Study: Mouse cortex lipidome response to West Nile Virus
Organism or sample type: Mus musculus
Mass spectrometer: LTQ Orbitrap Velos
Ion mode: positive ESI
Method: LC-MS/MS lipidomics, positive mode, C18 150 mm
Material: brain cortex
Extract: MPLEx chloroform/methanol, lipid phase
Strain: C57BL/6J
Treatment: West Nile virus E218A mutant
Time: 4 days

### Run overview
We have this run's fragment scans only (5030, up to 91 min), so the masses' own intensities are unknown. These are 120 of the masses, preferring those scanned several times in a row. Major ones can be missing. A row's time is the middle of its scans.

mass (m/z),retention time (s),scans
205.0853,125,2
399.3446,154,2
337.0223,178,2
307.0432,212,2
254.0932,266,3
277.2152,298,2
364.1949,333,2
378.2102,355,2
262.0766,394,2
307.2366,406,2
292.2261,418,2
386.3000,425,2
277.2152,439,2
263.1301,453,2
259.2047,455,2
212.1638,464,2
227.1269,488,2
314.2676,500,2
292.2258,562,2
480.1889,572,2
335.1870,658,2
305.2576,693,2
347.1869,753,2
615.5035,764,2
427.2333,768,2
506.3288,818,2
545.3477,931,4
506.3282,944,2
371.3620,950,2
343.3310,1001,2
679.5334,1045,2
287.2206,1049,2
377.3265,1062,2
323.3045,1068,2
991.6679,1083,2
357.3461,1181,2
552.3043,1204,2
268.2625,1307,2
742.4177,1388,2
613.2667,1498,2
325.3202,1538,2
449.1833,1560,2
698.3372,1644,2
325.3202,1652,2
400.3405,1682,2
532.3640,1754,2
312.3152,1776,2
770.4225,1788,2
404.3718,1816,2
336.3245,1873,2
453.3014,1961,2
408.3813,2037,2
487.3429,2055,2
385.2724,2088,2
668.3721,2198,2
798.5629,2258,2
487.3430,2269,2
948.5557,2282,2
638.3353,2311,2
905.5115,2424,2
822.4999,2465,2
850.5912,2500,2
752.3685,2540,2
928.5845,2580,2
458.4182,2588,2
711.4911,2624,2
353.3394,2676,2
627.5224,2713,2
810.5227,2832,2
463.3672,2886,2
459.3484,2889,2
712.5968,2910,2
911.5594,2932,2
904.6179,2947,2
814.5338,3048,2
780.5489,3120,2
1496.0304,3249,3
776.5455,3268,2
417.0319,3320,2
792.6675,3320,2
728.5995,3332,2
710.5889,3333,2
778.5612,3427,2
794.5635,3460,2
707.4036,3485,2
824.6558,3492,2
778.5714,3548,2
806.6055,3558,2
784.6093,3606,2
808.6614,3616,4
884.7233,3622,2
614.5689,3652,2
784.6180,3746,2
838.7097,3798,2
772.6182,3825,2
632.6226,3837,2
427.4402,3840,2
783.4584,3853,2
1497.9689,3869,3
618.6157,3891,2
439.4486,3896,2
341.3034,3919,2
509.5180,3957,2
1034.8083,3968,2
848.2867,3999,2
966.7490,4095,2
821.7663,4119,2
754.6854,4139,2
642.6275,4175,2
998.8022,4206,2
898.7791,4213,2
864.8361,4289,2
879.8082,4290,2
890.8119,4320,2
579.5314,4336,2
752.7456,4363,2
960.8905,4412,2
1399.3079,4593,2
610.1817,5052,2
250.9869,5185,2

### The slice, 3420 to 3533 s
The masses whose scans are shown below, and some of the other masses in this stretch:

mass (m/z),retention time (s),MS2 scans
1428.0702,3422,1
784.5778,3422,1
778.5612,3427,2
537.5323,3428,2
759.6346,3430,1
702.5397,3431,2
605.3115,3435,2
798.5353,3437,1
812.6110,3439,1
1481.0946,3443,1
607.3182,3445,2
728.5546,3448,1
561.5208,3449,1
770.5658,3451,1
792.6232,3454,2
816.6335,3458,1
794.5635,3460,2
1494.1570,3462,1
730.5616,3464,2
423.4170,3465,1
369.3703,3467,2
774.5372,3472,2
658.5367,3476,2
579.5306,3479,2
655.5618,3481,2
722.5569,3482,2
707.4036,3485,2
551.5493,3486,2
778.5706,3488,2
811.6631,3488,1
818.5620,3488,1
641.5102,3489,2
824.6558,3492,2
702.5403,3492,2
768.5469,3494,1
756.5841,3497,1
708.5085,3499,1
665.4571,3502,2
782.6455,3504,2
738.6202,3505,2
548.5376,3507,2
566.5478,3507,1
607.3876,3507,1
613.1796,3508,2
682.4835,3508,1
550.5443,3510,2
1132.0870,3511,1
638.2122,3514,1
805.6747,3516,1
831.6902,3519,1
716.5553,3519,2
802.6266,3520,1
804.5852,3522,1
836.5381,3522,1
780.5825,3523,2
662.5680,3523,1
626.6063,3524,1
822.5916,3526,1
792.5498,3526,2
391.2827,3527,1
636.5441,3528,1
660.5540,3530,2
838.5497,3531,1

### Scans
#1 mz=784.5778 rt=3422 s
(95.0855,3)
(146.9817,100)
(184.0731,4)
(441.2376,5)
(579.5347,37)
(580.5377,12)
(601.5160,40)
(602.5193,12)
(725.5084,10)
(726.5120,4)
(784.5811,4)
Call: Ion formula probably C42H84NNaO8P+. (p = 0.63). Likely class: Glycerophospholipids.
Annotated peaks:
- 146.9817 = C2H5NaO4P+
- 441.2376 = C21H39NaO6P+
- 579.5347 = C37H71O4+
- 725.5084 = C39H75NaO8P+ loss of C3H9N
- 784.5811 = C42H84NNaO8P+ (precursor)

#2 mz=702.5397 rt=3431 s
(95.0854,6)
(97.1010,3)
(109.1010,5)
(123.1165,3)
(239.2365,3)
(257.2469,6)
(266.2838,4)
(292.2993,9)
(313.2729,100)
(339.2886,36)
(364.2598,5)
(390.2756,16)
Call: Composition C39H77NO7P+; not identified further. (p = 0.99). Likely class: Glycerophospholipids.
Annotated peaks:
- 95.0854 = C7H11+
- 109.1010 = C8H13+
- 257.2469 = C16H33O2+
- 292.2993 = C20H38N+
- 313.2729 = C19H37O3+
- 339.2886 = C21H39O3+
- 364.2598 = C18H39NO4P+
- 390.2756 = C20H41NO4P+

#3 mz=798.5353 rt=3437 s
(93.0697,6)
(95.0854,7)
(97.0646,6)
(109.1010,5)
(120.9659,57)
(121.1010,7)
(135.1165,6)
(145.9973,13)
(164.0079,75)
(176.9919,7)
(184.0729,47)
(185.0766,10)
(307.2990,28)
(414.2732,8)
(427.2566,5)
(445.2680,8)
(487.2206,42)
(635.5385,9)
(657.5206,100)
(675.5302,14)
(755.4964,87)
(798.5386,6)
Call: Composition C45H78NNaO7P+; not identified further. (p = 0.92). Likely class: Glycerophospholipids.
Annotated peaks:
- 93.0697 = C7H9+
- 95.0854 = C7H11+
- 97.0646 = C6H9O+
- 109.1010 = C8H13+
- 121.1010 = C9H13+
- 135.1165 = C10H15+
- 145.9973 = C2H6NNaO3P+
- 164.0079 = C2H8NNaO4P+
- 176.9919 = C3H7NaO5P+
- 307.2990 = C21H39O+
- 414.2732 = C20H42NNaO4P+
- 427.2566 = C21H41NaO5P+
- 445.2680 = C21H43NaO6P+
- 487.2206 = C25H37NaO6P+
- 755.4964 = C43H73NaO7P+ loss of C2H5N
- 798.5386 = C45H78NNaO7P+ (precursor)

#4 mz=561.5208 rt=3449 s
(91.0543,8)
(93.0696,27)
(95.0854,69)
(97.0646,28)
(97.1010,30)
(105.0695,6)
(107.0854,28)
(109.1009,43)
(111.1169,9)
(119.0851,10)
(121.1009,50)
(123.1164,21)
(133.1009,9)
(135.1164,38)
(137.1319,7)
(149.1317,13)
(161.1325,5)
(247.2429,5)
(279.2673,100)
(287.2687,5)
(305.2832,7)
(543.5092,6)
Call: Ion formula probably C37H69O3+. (p = 0.87).
Annotated peaks:
- 91.0543 = C7H7+
- 93.0696 = C7H9+
- 95.0854 = C7H11+
- 97.0646 = C6H9O+
- 97.1010 = C7H13+
- 105.0695 = C8H9+
- 107.0854 = C8H11+
- 109.1009 = C8H13+
- 111.1169 = C8H15+
- 119.0851 = C9H11+
- 121.1009 = C9H13+
- 123.1164 = C9H15+
- 133.1009 = C10H13+
- 135.1164 = C10H15+
- 137.1319 = C10H17+
- 149.1317 = C11H17+
- 161.1325 = C12H17+
- 279.2673 = C19H35O+
- 305.2832 = C21H37O+

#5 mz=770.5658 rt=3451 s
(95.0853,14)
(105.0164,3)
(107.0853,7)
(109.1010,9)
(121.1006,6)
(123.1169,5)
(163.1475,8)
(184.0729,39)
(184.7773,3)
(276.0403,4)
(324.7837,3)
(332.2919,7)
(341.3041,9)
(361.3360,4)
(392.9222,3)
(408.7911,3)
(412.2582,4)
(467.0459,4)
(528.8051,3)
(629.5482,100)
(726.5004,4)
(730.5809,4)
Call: Composition C43H81NO8P+; not identified further. (p = 1.00). Likely class: Glycerophospholipids.
Annotated peaks:
- 95.0853 = C7H11+
- 107.0853 = C8H11+
- 109.1010 = C8H13+
- 121.1006 = C9H13+
- 123.1169 = C9H15+
- 163.1475 = C12H19+
- 184.0729 = C5H15NO4P+
- 276.0403 = C13H11NO4P+
- 341.3041 = C21H41O3+
- 629.5482 = C41H73O4+

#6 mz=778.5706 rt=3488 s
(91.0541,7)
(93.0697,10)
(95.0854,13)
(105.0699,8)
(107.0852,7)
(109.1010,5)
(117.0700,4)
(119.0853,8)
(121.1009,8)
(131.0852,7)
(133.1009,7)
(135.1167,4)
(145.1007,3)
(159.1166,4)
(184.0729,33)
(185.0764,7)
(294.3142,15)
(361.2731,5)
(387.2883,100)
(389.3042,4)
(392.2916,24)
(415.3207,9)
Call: Composition C45H81NO7P+; not identified further. (p = 1.00). Likely class: Glycerophospholipids.
Annotated peaks:
- 91.0541 = C7H7+
- 93.0697 = C7H9+
- 95.0854 = C7H11+
- 105.0699 = C8H9+
- 107.0852 = C8H11+
- 109.1010 = C8H13+
- 117.0700 = C9H9+
- 119.0853 = C9H11+
- 121.1009 = C9H13+
- 131.0852 = C10H11+
- 133.1009 = C10H13+
- 159.1166 = C12H15+
- 184.0729 = C5H15NO4P+
- 294.3142 = C20H40N+
- 361.2731 = C23H37O3+
- 387.2883 = C25H39O3+
- 389.3042 = C25H41O3+
- 392.2916 = C20H43NO4P+
- 415.3207 = C27H43O3+

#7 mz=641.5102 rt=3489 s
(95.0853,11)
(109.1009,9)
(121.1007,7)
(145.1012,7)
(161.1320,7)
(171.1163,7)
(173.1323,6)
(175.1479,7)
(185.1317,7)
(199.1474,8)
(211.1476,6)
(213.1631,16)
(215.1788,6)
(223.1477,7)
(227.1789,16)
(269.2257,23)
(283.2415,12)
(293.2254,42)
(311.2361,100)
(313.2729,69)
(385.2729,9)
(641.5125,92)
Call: Ion formula probably C41H69O5+.
Annotated peaks:
- 95.0853 = C7H11+
- 109.1009 = C8H13+
- 121.1007 = C9H13+
- 145.1012 = C11H13+
- 161.1320 = C12H17+
- 171.1163 = C13H15+
- 173.1323 = C13H17+
- 175.1479 = C13H19+
- 185.1317 = C14H17+
- 199.1474 = C15H19+
- 211.1476 = C16H19+
- 213.1631 = C16H21+
- 215.1788 = C16H23+
- 223.1477 = C17H19+
- 227.1789 = C17H23+
- 269.2257 = C20H29+
- 283.2415 = C21H31+
- 293.2254 = C22H29+
- 311.2361 = C22H31O+
- 313.2729 = C19H37O3+
- 385.2729 = C25H37O3+
- 641.5125 = C41H69O5+ (precursor)

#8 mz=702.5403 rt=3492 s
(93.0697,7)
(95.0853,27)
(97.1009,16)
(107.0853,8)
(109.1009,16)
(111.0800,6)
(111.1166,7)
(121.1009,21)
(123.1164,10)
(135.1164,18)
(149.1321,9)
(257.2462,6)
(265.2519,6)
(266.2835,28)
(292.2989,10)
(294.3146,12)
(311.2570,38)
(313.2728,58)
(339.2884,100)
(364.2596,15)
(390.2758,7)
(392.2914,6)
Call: Ion C39H77NO7P+, likely [M+H]+ of C39H76NO7P; structure open. (p = 0.95). Likely class: Glycerophospholipids.
Annotated peaks:
- 93.0697 = C7H9+
- 95.0853 = C7H11+
- 97.1009 = C7H13+
- 107.0853 = C8H11+
- 109.1009 = C8H13+
- 111.0800 = C7H11O+
- 111.1166 = C8H15+
- 121.1009 = C9H13+
- 123.1164 = C9H15+
- 135.1164 = C10H15+
- 149.1321 = C11H17+
- 257.2462 = C16H33O2+
- 265.2519 = C18H33O+
- 266.2835 = C18H36N+
- 292.2989 = C20H38N+
- 294.3146 = C20H40N+
- 311.2570 = C19H35O3+
- 313.2728 = C19H37O3+
- 339.2884 = C21H39O3+
- 364.2596 = C18H39NO4P+
- 390.2758 = C20H41NO4P+
- 392.2914 = C20H43NO4P+

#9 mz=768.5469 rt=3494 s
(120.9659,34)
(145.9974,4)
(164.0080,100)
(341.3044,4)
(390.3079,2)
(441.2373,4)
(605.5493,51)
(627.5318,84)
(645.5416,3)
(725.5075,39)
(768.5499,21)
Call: [M+Na]+ of PE 36:1, C41H80NO8P. (p = 0.97).
Annotated peaks:
- 164.0080 = C2H8NNaO4P+
- 441.2373 = C21H39NaO6P+
- 627.5318 = C39H72NaO4+
- 725.5075 = C39H75NaO8P+ loss of C2H5N
- 768.5499 = C41H80NNaO8P+ (precursor)

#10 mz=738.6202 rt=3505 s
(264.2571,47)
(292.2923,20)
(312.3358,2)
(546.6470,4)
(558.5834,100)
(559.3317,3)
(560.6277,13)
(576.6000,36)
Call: Ion formula probably C44H84NO7+. This scan alone may not settle the call.

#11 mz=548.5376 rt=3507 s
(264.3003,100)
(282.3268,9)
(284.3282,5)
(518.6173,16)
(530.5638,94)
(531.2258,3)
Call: Composition C36H70NO2+; not identified further. This scan alone may not settle the call. Some main peaks are unassigned, so the spectrum may be mixed.

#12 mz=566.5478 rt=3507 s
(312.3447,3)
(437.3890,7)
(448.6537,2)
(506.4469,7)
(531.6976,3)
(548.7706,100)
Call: Ion formula probably C36H72NO3+.

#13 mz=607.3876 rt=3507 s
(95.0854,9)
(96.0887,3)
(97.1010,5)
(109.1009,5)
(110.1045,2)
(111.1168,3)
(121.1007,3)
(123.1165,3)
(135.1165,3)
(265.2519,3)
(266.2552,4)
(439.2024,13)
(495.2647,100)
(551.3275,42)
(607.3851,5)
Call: Ion C38H56O4P+, likely [M+H]+ of C38H55O4P; structure open. (p = 0.81).
Ranked candidates for C38H55O4P [M+H]+:
- CC(C)(C)c1ccc(OP(=O)(Oc2ccc(C(C)(C)C)cc2C(C)(C)C)Oc2ccc(C(C)(C)C)cc2C(C)(C)C)cc1 (in silico), p=0.15
- (2-tert-butylphenyl) bis(2,4-ditert-butylphenyl) phosphate, CC(C)(C)c1ccc(OP(=O)(Oc2ccccc2C(C)(C)C)Oc2ccc(C(C)(C)C)cc2C(C)(C)C)c(C(C)(C)C)c1, p=0.06
- none of these, p=0.79
Annotated peaks:
- 95.0854 = C7H11+
- 97.1010 = C7H13+
- 109.1009 = C8H13+
- 439.2024 = C26H32O4P+
- 495.2647 = C30H40O4P+
- 551.3275 = C34H48O4P+ loss of C4H8
- 607.3851 = C38H56O4P+ (precursor)

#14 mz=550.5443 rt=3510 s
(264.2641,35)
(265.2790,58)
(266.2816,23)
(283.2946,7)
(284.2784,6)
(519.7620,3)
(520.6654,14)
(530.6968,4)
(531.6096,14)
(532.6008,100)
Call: Ion formula probably C36H70NO2+. The selected precursor is its M+2 isotope peak.

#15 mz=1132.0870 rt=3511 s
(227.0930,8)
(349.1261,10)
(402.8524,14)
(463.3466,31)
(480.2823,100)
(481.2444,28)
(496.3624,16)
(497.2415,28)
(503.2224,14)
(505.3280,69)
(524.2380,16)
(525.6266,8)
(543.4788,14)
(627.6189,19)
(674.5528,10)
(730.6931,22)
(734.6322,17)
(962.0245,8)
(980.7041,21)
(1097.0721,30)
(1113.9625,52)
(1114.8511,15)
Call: Ion formula probably C72H143N2O6+. Another ion of the same compound would help confirm this.

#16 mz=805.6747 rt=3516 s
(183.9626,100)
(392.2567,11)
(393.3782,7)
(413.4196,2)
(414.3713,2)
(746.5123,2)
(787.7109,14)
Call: Ion formula probably C45H94N2O7P+. This scan alone may not settle the call.

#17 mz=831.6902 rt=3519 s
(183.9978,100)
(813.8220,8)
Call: Ion formula probably C47H96N2O7P+. This scan alone may not settle the call. Some main peaks are unassigned, so the spectrum may be mixed.

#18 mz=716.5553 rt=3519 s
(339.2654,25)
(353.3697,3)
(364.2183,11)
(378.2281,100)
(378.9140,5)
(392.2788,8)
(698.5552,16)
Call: Composition C40H79NO7P+; not identified further. This scan alone may not settle the call.

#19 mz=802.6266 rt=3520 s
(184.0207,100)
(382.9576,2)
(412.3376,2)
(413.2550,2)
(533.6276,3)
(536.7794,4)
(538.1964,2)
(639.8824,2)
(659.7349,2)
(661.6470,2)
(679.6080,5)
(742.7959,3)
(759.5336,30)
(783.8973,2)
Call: Ion formula probably C45H89NO8P+. This scan alone may not settle the call.

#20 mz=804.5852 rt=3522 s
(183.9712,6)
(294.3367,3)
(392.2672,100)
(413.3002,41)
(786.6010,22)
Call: Ion formula probably C47H83NO7P+. (p = 0.72).
Annotated peaks:
- 413.3002 = C20H46O6P+

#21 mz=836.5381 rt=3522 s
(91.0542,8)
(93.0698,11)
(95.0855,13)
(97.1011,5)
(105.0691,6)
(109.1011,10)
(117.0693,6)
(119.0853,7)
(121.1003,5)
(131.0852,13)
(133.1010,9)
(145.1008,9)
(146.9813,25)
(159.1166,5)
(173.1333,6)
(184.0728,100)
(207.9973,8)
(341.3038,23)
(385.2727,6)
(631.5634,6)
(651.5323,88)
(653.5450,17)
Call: Ion C46H79NO10P+, likely [M+H]+ of C46H78NO10P; structure open. (p = 0.98). Likely class: Glycerophospholipids.
Annotated peaks:
- 91.0542 = C7H7+
- 93.0698 = C7H9+
- 95.0855 = C7H11+
- 97.1011 = C7H13+
- 105.0691 = C8H9+
- 109.1011 = C8H13+
- 117.0693 = C9H9+
- 119.0853 = C9H11+
- 121.1003 = C9H13+
- 131.0852 = C10H11+
- 133.1010 = C10H13+
- 145.1008 = C11H13+
- 159.1166 = C12H15+
- 184.0728 = C5H15NO4P+
- 341.3038 = C21H41O3+
- 385.2727 = C25H37O3+
- 631.5634 = C41H75O4+

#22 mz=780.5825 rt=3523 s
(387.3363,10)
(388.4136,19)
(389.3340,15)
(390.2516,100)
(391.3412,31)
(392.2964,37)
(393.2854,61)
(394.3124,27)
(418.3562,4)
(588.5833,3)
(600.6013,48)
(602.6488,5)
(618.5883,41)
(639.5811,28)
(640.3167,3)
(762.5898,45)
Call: Ion formula probably C45H83NO7P+. This scan alone may not settle the call.

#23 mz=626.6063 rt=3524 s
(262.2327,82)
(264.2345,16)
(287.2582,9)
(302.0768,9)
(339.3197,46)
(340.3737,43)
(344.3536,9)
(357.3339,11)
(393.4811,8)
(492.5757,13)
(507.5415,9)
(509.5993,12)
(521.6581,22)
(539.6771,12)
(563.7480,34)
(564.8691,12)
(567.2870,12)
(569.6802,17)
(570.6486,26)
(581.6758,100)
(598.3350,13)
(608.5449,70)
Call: Ion formula probably C39H80NO4+. This scan alone may not settle the call.

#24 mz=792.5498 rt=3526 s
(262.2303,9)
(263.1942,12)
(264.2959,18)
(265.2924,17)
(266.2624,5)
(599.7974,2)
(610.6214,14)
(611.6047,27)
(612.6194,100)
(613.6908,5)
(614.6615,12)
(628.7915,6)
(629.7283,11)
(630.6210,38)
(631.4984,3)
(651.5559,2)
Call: Composition C45H79NO8P+; not identified further. This scan alone may not settle the call. Some main peaks are unassigned, so the spectrum may be mixed.

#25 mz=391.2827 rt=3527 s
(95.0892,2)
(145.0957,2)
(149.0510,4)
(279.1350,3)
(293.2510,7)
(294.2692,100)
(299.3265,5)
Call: Ion formula probably C24H39O4+. This scan alone may not settle the call. Some main peaks are unassigned, so the spectrum may be mixed.

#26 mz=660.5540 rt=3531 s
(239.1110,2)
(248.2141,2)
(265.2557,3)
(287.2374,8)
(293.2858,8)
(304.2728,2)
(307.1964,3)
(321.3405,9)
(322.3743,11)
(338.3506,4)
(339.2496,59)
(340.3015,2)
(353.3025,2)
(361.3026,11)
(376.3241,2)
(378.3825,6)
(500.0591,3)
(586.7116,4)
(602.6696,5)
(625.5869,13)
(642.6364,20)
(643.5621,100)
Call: Ion formula probably C41H74NO5+.

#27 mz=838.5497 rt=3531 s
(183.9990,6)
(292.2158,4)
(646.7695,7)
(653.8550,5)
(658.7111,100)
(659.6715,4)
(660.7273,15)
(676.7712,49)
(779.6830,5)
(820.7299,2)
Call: Ion formula probably C46H79NO10P+. The selected precursor is its M+2 isotope peak.

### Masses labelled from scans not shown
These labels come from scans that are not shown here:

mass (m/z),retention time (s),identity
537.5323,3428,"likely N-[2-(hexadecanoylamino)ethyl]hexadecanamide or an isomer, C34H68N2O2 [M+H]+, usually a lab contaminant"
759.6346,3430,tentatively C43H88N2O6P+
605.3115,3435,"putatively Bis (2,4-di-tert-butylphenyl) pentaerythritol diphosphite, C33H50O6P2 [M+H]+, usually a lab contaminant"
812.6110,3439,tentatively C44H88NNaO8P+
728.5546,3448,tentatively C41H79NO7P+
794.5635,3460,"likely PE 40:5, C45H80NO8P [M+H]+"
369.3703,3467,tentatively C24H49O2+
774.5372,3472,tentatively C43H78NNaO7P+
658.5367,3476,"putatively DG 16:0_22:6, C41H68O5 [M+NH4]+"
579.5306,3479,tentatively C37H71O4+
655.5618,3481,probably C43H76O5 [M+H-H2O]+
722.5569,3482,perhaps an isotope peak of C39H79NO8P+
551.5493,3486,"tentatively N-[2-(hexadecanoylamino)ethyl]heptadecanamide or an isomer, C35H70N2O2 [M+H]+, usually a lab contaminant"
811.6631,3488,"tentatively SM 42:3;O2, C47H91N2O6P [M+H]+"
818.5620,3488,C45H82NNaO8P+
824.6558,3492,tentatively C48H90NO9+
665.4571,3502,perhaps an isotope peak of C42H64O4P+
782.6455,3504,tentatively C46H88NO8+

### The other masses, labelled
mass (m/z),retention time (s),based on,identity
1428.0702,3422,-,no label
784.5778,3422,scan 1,tentatively C42H84NNaO8P+
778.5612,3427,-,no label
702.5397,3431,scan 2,C39H77NO7P+
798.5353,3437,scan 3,C45H78NNaO7P+
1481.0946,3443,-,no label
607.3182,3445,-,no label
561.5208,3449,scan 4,tentatively C37H69O3+
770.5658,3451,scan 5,C43H81NO8P+
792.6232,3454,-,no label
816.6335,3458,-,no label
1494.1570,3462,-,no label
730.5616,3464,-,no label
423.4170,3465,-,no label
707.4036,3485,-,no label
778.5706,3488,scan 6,C45H81NO7P+
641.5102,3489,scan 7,tentatively C41H69O5+
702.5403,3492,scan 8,probably C39H76NO7P [M+H]+
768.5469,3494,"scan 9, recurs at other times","PE 36:1, C41H80NO8P [M+Na]+ (perhaps background, or a peak's tail)"
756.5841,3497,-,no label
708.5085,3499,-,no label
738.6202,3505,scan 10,tentatively C44H84NO7+
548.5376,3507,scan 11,probably C36H70NO2+ (the spectrum may be mixed)
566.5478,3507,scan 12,tentatively C36H72NO3+
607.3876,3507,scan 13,probably C38H55O4P [M+H]+
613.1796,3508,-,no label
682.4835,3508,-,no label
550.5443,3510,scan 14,perhaps an isotope peak of C36H70NO2+
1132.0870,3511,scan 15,tentatively C72H143N2O6+
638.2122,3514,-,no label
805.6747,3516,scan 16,tentatively C45H94N2O7P+
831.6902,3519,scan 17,tentatively C47H96N2O7P+ (the spectrum may be mixed)
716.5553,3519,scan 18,probably C40H79NO7P+
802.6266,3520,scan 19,tentatively C45H89NO8P+
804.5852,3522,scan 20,tentatively C47H83NO7P+
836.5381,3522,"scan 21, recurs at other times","probably C46H78NO10P [M+H]+ (perhaps background, or a peak's tail)"
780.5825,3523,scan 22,tentatively C45H83NO7P+
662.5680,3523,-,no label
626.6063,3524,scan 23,tentatively C39H80NO4+
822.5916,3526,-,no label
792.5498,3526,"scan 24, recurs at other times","probably C45H79NO8P+ (the spectrum may be mixed) (perhaps background, or a peak's tail)"
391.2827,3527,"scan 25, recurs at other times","tentatively C24H39O4+ (the spectrum may be mixed) (perhaps background, or a peak's tail)"
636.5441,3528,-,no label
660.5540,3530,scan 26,tentatively C41H74NO5+
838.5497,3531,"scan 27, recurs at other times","perhaps an isotope peak of C46H79NO10P+ (perhaps background, or a peak's tail)"